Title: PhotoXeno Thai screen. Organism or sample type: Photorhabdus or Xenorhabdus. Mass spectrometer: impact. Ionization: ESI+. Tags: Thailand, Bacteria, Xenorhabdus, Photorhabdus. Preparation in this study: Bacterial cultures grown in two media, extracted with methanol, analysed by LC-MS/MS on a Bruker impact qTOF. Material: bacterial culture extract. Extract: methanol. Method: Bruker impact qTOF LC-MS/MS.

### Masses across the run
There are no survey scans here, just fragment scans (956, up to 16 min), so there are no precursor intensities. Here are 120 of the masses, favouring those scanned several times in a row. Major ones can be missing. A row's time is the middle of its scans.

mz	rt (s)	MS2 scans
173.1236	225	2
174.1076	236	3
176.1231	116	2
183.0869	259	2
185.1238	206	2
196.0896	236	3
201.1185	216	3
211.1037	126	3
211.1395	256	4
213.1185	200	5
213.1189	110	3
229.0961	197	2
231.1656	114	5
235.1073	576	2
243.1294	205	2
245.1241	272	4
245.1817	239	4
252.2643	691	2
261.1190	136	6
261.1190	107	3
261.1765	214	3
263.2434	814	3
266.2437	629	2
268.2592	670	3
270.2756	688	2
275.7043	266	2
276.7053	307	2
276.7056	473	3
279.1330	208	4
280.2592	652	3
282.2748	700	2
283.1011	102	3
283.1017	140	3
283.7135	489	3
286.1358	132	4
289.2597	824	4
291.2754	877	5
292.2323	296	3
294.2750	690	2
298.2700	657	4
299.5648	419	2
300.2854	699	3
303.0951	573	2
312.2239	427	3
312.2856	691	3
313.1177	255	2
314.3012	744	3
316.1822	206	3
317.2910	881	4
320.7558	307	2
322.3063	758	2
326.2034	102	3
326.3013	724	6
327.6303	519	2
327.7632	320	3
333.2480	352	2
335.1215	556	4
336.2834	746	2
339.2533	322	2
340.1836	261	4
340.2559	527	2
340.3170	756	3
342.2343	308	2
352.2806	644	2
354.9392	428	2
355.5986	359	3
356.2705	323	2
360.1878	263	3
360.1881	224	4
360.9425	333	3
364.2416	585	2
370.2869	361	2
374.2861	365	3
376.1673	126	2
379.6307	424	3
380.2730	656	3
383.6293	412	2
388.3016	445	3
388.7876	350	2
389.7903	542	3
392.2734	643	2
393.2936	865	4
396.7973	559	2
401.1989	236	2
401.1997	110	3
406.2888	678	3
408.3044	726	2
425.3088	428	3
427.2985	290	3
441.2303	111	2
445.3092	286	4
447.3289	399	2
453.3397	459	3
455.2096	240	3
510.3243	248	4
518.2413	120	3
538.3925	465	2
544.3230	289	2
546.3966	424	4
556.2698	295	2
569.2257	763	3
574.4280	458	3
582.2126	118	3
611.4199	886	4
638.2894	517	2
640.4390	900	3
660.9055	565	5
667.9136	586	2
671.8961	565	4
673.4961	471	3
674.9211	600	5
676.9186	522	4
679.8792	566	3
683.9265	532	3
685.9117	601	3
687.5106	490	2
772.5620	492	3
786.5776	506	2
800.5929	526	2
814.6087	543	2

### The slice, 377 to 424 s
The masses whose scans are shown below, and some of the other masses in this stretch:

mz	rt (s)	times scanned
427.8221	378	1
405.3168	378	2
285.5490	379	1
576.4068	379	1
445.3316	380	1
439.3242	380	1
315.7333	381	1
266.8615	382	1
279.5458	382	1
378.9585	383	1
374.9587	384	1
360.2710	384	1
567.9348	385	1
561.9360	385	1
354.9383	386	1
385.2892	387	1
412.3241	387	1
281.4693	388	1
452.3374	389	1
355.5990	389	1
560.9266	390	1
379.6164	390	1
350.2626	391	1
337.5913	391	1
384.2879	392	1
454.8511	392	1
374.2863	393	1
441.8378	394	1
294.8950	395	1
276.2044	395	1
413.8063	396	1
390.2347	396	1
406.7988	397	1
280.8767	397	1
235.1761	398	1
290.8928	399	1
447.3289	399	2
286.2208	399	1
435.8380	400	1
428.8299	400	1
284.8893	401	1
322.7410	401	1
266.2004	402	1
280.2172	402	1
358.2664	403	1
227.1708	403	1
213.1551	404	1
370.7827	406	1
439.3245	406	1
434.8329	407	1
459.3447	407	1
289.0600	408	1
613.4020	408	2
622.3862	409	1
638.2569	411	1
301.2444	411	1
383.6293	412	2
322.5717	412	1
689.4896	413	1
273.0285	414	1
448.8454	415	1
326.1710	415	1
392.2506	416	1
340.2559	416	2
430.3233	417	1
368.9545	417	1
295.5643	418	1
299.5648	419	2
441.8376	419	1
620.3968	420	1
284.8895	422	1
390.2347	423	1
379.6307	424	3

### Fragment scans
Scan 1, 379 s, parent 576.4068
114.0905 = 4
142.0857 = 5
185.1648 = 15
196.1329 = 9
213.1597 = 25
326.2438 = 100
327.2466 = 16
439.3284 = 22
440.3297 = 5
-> Fragment formulas: 213.1597 C11H21N2O2+, 196.1329 C11H18NO2+, 185.1648 C10H21N2O+. Likely formula C31H53N5O5 ([M+H]+, ion C31H54N5O5+). Confidence 0.79.
Candidates for C31H53N5O5 [M+H]+, with the chance of each:
- 22% CNC(C(=O)NC(C(=O)N(C)C(C(=O)N(C)C(C(=O)NCCc1ccc(O)cc1)C(C)C)C(C)C)C(C)C)C(C)C
- 6% CNC(C(=O)NC(C(=O)N(C)C(C(=O)N(C)C(C(=O)NCCc1ccccc1O)C(C)C)C(C)C)C(C)C)C(C)C (in silico)
- 72% not listed

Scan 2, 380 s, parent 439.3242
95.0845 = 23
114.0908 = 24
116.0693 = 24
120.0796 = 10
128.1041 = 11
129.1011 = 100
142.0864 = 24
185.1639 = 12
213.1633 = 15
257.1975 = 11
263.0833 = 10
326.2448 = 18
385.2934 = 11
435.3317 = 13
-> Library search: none. No confident formula. Neutral losses: 3 H2O to 385.2934. Fragments with one fitting formula: 116.0693 C5H10NO2+.

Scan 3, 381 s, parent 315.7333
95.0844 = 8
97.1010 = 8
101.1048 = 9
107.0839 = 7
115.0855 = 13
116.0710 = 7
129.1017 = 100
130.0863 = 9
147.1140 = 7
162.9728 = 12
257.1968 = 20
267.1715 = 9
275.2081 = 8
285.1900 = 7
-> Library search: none. No confident formula. Fragments with one fitting formula: 115.0855 C5H11N2O+, 101.1048 C5H13N2+, 97.1010 C7H13+.

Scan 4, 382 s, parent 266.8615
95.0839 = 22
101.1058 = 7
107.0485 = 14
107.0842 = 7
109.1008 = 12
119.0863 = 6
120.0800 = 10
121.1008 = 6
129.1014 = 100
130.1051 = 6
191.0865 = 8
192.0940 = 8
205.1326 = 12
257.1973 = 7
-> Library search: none. No confident formula.

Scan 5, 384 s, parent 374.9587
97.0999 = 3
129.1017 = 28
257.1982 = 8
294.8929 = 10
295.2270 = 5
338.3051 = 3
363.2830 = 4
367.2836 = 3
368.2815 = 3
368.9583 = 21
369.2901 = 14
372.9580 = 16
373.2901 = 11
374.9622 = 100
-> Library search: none. No confident formula. Fragments with one fitting formula: 97.0999 C7H13+.

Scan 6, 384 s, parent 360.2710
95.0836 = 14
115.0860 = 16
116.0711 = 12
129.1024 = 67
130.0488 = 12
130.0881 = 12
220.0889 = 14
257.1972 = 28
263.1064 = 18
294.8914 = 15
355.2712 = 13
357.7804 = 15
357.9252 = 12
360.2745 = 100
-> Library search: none. No confident formula. Fragments with one fitting formula: 116.0711 C5H10NO2+, 115.0860 C5H11N2O+.

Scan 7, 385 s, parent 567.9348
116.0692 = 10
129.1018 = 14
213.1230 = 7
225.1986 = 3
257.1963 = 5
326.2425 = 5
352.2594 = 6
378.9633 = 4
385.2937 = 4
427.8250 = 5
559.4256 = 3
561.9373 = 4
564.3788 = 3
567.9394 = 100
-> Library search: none. No confident formula. Fragments with one fitting formula: 116.0692 C5H10NO2+.

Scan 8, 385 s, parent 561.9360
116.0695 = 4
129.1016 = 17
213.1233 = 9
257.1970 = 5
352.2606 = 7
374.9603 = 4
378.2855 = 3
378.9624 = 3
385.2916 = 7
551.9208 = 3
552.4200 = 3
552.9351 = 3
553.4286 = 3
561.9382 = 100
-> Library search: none. No confident formula. Fragments with one fitting formula: 116.0695 C5H10NO2+.

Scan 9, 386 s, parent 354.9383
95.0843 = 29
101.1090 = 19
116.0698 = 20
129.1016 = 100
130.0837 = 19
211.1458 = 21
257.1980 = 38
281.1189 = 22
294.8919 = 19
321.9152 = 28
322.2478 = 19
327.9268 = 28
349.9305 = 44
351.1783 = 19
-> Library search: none. No confident formula. Neutral losses: HCN to 327.9268. Fragments with one fitting formula: 116.0698 C5H10NO2+.

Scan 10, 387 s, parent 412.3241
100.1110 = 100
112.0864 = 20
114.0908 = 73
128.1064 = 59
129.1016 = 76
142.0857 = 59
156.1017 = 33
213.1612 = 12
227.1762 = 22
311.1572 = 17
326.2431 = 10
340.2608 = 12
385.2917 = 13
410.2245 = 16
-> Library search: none. No confident formula. Fragments with one fitting formula: 100.1110 C6H14N+.

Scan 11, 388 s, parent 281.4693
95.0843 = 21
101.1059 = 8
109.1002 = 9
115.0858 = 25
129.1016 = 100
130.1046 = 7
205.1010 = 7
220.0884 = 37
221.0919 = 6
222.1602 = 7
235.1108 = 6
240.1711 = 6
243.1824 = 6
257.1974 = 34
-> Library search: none. No confident formula.

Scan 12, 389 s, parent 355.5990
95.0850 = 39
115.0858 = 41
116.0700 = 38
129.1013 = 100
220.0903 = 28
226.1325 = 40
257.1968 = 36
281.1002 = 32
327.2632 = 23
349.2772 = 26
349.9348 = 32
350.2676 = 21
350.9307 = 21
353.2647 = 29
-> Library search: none. No confident formula. Fragments with one fitting formula: 116.0700 C5H10NO2+, 115.0858 C5H11N2O+.

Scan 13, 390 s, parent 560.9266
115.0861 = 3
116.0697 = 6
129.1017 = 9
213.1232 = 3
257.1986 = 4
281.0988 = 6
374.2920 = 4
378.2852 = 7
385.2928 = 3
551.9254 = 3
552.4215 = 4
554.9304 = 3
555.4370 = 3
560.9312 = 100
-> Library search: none. No confident formula. Fragments with one fitting formula: 116.0697 C5H10NO2+, 115.0861 C5H11N2O+.

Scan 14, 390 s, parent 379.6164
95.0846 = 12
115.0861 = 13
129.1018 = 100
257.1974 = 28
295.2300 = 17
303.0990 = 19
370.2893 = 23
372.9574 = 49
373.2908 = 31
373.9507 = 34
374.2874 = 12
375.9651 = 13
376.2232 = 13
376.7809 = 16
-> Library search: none. No confident formula. Fragments with one fitting formula: 115.0861 C5H11N2O+.

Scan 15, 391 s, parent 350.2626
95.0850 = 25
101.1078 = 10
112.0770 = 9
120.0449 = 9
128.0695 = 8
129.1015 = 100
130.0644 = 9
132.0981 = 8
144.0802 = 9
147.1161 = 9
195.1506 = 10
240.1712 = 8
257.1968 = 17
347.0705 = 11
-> Tentative composition C21H36NO3+. A better scan would help confirm this. Much of the strong signal is not assigned to this ion.

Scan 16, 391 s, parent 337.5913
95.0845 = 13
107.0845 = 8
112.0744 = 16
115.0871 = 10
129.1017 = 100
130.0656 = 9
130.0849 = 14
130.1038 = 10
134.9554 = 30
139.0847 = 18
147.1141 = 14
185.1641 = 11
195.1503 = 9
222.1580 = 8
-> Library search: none. No confident formula. Fragments with one fitting formula: 115.0871 C5H11N2O+.

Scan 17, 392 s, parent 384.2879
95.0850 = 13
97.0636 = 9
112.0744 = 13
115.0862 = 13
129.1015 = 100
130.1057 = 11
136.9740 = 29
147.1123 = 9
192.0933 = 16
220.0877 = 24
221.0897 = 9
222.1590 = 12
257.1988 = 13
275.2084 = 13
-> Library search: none. No confident formula. Fragments with one fitting formula: 115.0862 C5H11N2O+.

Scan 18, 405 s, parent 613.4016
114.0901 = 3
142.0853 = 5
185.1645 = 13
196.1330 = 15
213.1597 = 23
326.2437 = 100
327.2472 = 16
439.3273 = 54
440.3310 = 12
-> Fragment formulas: 213.1597 C11H21N2O2+, 196.1330 C11H18NO2+, 185.1645 C10H21N2O+. Tentative composition C33H53N6O5+. Confidence 0.58.
Candidates for C33H52N6O5 [M+H]+, with the chance of each:
- 12% CNC(C(=O)NC(C(=O)N(C)C(C(=O)N(C)C(C(=O)NCC(=O)c1c[nH]c2ccccc12)C(C)C)C(C)C)C(C)C)C(C)C (in silico)
- 88% not listed

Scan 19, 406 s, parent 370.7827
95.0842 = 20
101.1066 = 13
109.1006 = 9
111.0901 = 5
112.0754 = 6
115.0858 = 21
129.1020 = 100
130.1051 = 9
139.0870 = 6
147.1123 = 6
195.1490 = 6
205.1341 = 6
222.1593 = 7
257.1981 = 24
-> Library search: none. No confident formula. Fragments with one fitting formula: 115.0858 C5H11N2O+, 101.1066 C5H13N2+.

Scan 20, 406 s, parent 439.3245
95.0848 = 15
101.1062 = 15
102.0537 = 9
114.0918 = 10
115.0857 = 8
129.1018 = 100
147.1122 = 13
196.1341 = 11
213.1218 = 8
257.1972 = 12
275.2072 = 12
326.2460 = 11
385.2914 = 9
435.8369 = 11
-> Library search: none. Candidate ion formulas, none certain: C23H43N4O4+ 0.09. Fragments with one fitting formula: 115.0857 C5H11N2O+, 102.0537 C4H8NO2+, 101.1062 C5H13N2+.

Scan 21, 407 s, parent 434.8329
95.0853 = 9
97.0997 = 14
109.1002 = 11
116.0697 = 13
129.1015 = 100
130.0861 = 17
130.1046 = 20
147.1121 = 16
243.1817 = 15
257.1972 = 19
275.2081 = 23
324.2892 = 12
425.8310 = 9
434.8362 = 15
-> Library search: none. No confident formula. Fragments with one fitting formula: 116.0697 C5H10NO2+, 97.0997 C7H13+.

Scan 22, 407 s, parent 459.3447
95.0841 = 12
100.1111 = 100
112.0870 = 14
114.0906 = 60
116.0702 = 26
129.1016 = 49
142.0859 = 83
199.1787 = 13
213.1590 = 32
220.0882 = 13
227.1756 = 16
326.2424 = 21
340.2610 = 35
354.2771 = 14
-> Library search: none. No confident formula. Fragments with one fitting formula: 116.0702 C5H10NO2+, 100.1111 C6H14N+.

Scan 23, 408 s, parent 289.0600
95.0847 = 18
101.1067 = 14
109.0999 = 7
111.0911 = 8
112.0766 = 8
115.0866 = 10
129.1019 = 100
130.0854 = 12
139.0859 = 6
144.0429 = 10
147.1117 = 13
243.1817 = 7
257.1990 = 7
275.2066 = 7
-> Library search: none. No confident formula. Fragments with one fitting formula: 115.0866 C5H11N2O+, 112.0766 C6H10NO+.

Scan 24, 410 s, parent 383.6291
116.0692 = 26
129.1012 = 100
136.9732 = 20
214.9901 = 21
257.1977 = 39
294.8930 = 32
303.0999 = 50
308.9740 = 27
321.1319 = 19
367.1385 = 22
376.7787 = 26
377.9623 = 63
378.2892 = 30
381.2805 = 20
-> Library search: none. No confident formula. Fragments with one fitting formula: 116.0692 C5H10NO2+.

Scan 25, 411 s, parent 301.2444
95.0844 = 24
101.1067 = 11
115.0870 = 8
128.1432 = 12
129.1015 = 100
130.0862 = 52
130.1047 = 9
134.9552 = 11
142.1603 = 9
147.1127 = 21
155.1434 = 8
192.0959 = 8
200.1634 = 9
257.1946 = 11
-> [M+H]+ of C16H32N2O3; best candidate, uncertain: Lys-C10:0, CCCCCCCCCC(=O)NC(CCCCN)C(=O)O. A better scan would help confirm this. Confidence 0.65.
Candidates for C16H32N2O3 [M+H]+, with the chance of each:
- 65% Lys-C10:0, CCCCCCCCCC(=O)NC(CCCCN)C(=O)O
- 35% not listed

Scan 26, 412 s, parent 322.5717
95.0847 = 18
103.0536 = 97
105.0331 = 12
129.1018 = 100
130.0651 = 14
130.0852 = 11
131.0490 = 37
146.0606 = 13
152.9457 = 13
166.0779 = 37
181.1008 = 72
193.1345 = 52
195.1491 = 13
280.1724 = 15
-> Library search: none. No confident formula.

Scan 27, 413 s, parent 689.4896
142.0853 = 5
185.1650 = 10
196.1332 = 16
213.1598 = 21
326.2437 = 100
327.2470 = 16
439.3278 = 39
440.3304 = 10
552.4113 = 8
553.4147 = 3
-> Fragments: 213.1598 C11H21N2O2+, 196.1332 C11H18NO2+, 185.1650 C10H21N2O+, 142.0853 C7H12NO2+. Likely formula C37H64N6O6 ([M+H]+, ion C37H65N6O6+). Confidence 0.71.
Candidates for C37H64N6O6 [M+H]+, with the chance of each:
- 8% CNC(C(=O)NC(C(=O)N(C)C(C(=O)N(C)C(C(=O)N(C)C(C(=O)NCCc1ccc(O)cc1)C(C)C)C(C)C)C(C)C)C(C)C)C(C)C
- 7% CNC(C(=O)NC(C(=O)N(C)C(C(=O)N(C)C(C(=O)N(C)C(C(=O)NCC(O)c1ccccc1)C(C)C)C(C)C)C(C)C)C(C)C)C(C)C
- 5% CNC(C(=O)NC(C(=O)N(C)C(C(=O)N(C)C(C(=O)N(C)C(C(=O)NCCc1ccccc1O)C(C)C)C(C)C)C(C)C)C(C)C)C(C)C (in silico)
- 3% CNC(C(=O)NC(C(=O)N(C)C(C(=O)N(C)C(C(=O)N(C)C(C(=O)NCCc1cccc(O)c1)C(C)C)C(C)C)C(C)C)C(C)C)C(C)C (in silico)
- 77% not listed

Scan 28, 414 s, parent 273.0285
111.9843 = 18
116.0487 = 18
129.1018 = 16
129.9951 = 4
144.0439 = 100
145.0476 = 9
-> Likely formula C13H8N2O3S ([M+H]+, ion C13H9N2O3S+). A better scan would help confirm this. Confidence 0.87.
Candidates for C13H8N2O3S [M+H]+, with the chance of each:
- 39% Indolokine A5, O=C(O)c1csc(C(=O)c2c[nH]c3ccccc23)n1
- 6% 1H-indole-3-carbonyl 1,3-thiazole-4-carboxylate, O=C(OC(=O)c1c[nH]c2ccccc12)c1cscn1
- 55% not listed

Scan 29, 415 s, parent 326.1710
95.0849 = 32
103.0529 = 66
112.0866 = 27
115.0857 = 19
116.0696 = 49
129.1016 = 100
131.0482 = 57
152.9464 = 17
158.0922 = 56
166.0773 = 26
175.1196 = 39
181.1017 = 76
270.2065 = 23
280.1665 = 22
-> Likely calcium adduct ion: CaC14H31O4Na+. Confidence 0.52.

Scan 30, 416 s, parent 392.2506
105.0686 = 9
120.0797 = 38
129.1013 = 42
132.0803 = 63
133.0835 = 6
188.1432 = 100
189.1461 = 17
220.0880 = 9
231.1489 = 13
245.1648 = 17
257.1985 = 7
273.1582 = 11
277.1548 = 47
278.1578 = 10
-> Tentatively Phe-Leu-Ile, CCC(C)C(NC(=O)C(CC(C)C)NC(=O)C(N)Cc1ccccc1)C(=O)O or a related isomer (C21H33N3O4, [M+H]+). A better scan would help confirm this. Confidence 0.50.
Candidates for C21H33N3O4 [M+H]+, with the chance of each:
- 6% Phe-Leu-Ile, CCC(C)C(NC(=O)C(CC(C)C)NC(=O)C(N)Cc1ccccc1)C(=O)O
- 4% Phe-Leu-Leu, CC(C)CC(NC(=O)C(CC(C)C)NC(=O)C(N)Cc1ccccc1)C(=O)O
- 4% Phe-Ile-Ile, CCC(C)C(NC(=O)C(NC(=O)C(N)Cc1ccccc1)C(C)CC)C(=O)O
- 86% not listed

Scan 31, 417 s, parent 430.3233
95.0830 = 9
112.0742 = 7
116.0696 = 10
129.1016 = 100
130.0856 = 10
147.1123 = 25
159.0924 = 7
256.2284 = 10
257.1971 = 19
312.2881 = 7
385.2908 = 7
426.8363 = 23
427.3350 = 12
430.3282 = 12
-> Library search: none. Candidate ion formulas, none certain: C22H44N3O5+ 0.10. Fragments with one fitting formula: 116.0696 C5H10NO2+.

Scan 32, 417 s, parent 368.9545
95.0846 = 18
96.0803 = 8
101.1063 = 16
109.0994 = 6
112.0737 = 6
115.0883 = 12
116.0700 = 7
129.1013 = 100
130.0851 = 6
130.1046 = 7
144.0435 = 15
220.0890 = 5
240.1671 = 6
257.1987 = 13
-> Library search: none. No confident formula. Fragments with one fitting formula: 116.0700 C5H10NO2+, 101.1063 C5H13N2+.

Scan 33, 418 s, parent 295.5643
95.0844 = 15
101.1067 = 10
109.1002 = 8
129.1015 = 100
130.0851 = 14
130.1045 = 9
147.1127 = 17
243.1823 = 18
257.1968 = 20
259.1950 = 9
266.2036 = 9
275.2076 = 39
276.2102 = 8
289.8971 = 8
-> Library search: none. No confident formula.

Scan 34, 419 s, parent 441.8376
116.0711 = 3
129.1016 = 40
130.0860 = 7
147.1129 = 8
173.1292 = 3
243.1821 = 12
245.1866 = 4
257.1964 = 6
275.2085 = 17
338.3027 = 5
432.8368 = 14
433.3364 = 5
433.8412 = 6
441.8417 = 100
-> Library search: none. No confident formula. Fragments with one fitting formula: 116.0711 C5H10NO2+.

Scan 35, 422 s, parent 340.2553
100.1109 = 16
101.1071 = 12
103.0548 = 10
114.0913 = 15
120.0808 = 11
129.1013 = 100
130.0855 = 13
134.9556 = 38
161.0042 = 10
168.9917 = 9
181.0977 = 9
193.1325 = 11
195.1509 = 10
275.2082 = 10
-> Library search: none. No confident formula. Fragments with one fitting formula: 101.1071 C5H13N2+, 100.1109 C6H14N+.

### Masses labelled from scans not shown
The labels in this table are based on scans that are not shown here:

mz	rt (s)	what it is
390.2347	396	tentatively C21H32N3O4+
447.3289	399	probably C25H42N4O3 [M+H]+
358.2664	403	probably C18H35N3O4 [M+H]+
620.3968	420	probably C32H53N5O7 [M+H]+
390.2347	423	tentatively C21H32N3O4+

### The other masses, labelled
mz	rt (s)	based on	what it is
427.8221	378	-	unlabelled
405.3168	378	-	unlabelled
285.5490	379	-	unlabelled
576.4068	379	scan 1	probably C31H53N5O5 [M+H]+
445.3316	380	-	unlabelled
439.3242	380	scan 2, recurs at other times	unlabelled (perhaps background, or a peak's tail)
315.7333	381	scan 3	unlabelled
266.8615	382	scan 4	unlabelled
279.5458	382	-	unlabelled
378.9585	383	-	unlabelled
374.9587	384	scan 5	unlabelled
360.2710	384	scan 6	unlabelled
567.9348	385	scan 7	unlabelled
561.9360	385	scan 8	unlabelled
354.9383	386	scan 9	unlabelled
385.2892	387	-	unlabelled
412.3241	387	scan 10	unlabelled
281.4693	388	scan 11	unlabelled
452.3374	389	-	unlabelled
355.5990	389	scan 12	unlabelled
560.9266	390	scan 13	unlabelled
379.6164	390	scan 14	unlabelled
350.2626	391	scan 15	tentatively C21H36NO3+ (the spectrum may be mixed)
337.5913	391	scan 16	unlabelled
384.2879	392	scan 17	unlabelled
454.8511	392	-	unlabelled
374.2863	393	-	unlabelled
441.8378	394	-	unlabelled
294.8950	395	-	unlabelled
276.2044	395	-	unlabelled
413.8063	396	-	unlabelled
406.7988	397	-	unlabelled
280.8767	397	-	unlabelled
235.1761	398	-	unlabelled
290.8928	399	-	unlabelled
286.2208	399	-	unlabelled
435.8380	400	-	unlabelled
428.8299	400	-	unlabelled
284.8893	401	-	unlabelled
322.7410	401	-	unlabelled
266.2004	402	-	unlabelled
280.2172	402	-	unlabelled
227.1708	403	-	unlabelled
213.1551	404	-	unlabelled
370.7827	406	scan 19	unlabelled
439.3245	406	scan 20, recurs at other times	unlabelled (perhaps background, or a peak's tail)
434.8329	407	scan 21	unlabelled
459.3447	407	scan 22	unlabelled
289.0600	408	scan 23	unlabelled
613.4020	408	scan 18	tentatively C33H53N6O5+
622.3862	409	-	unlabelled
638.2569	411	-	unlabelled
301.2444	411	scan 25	tentatively Lys-C10:0, C16H32N2O3 [M+H]+
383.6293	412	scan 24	unlabelled
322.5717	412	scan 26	unlabelled
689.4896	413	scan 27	probably C37H64N6O6 [M+H]+
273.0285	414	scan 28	probably C13H8N2O3S [M+H]+
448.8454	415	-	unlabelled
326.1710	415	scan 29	probably a calcium adduct ion
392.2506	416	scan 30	tentatively Phe-Leu-Ile or an isomer, C21H33N3O4 [M+H]+
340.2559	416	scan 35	unlabelled
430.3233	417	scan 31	unlabelled
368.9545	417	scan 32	unlabelled
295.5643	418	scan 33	unlabelled
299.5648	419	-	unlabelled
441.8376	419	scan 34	unlabelled
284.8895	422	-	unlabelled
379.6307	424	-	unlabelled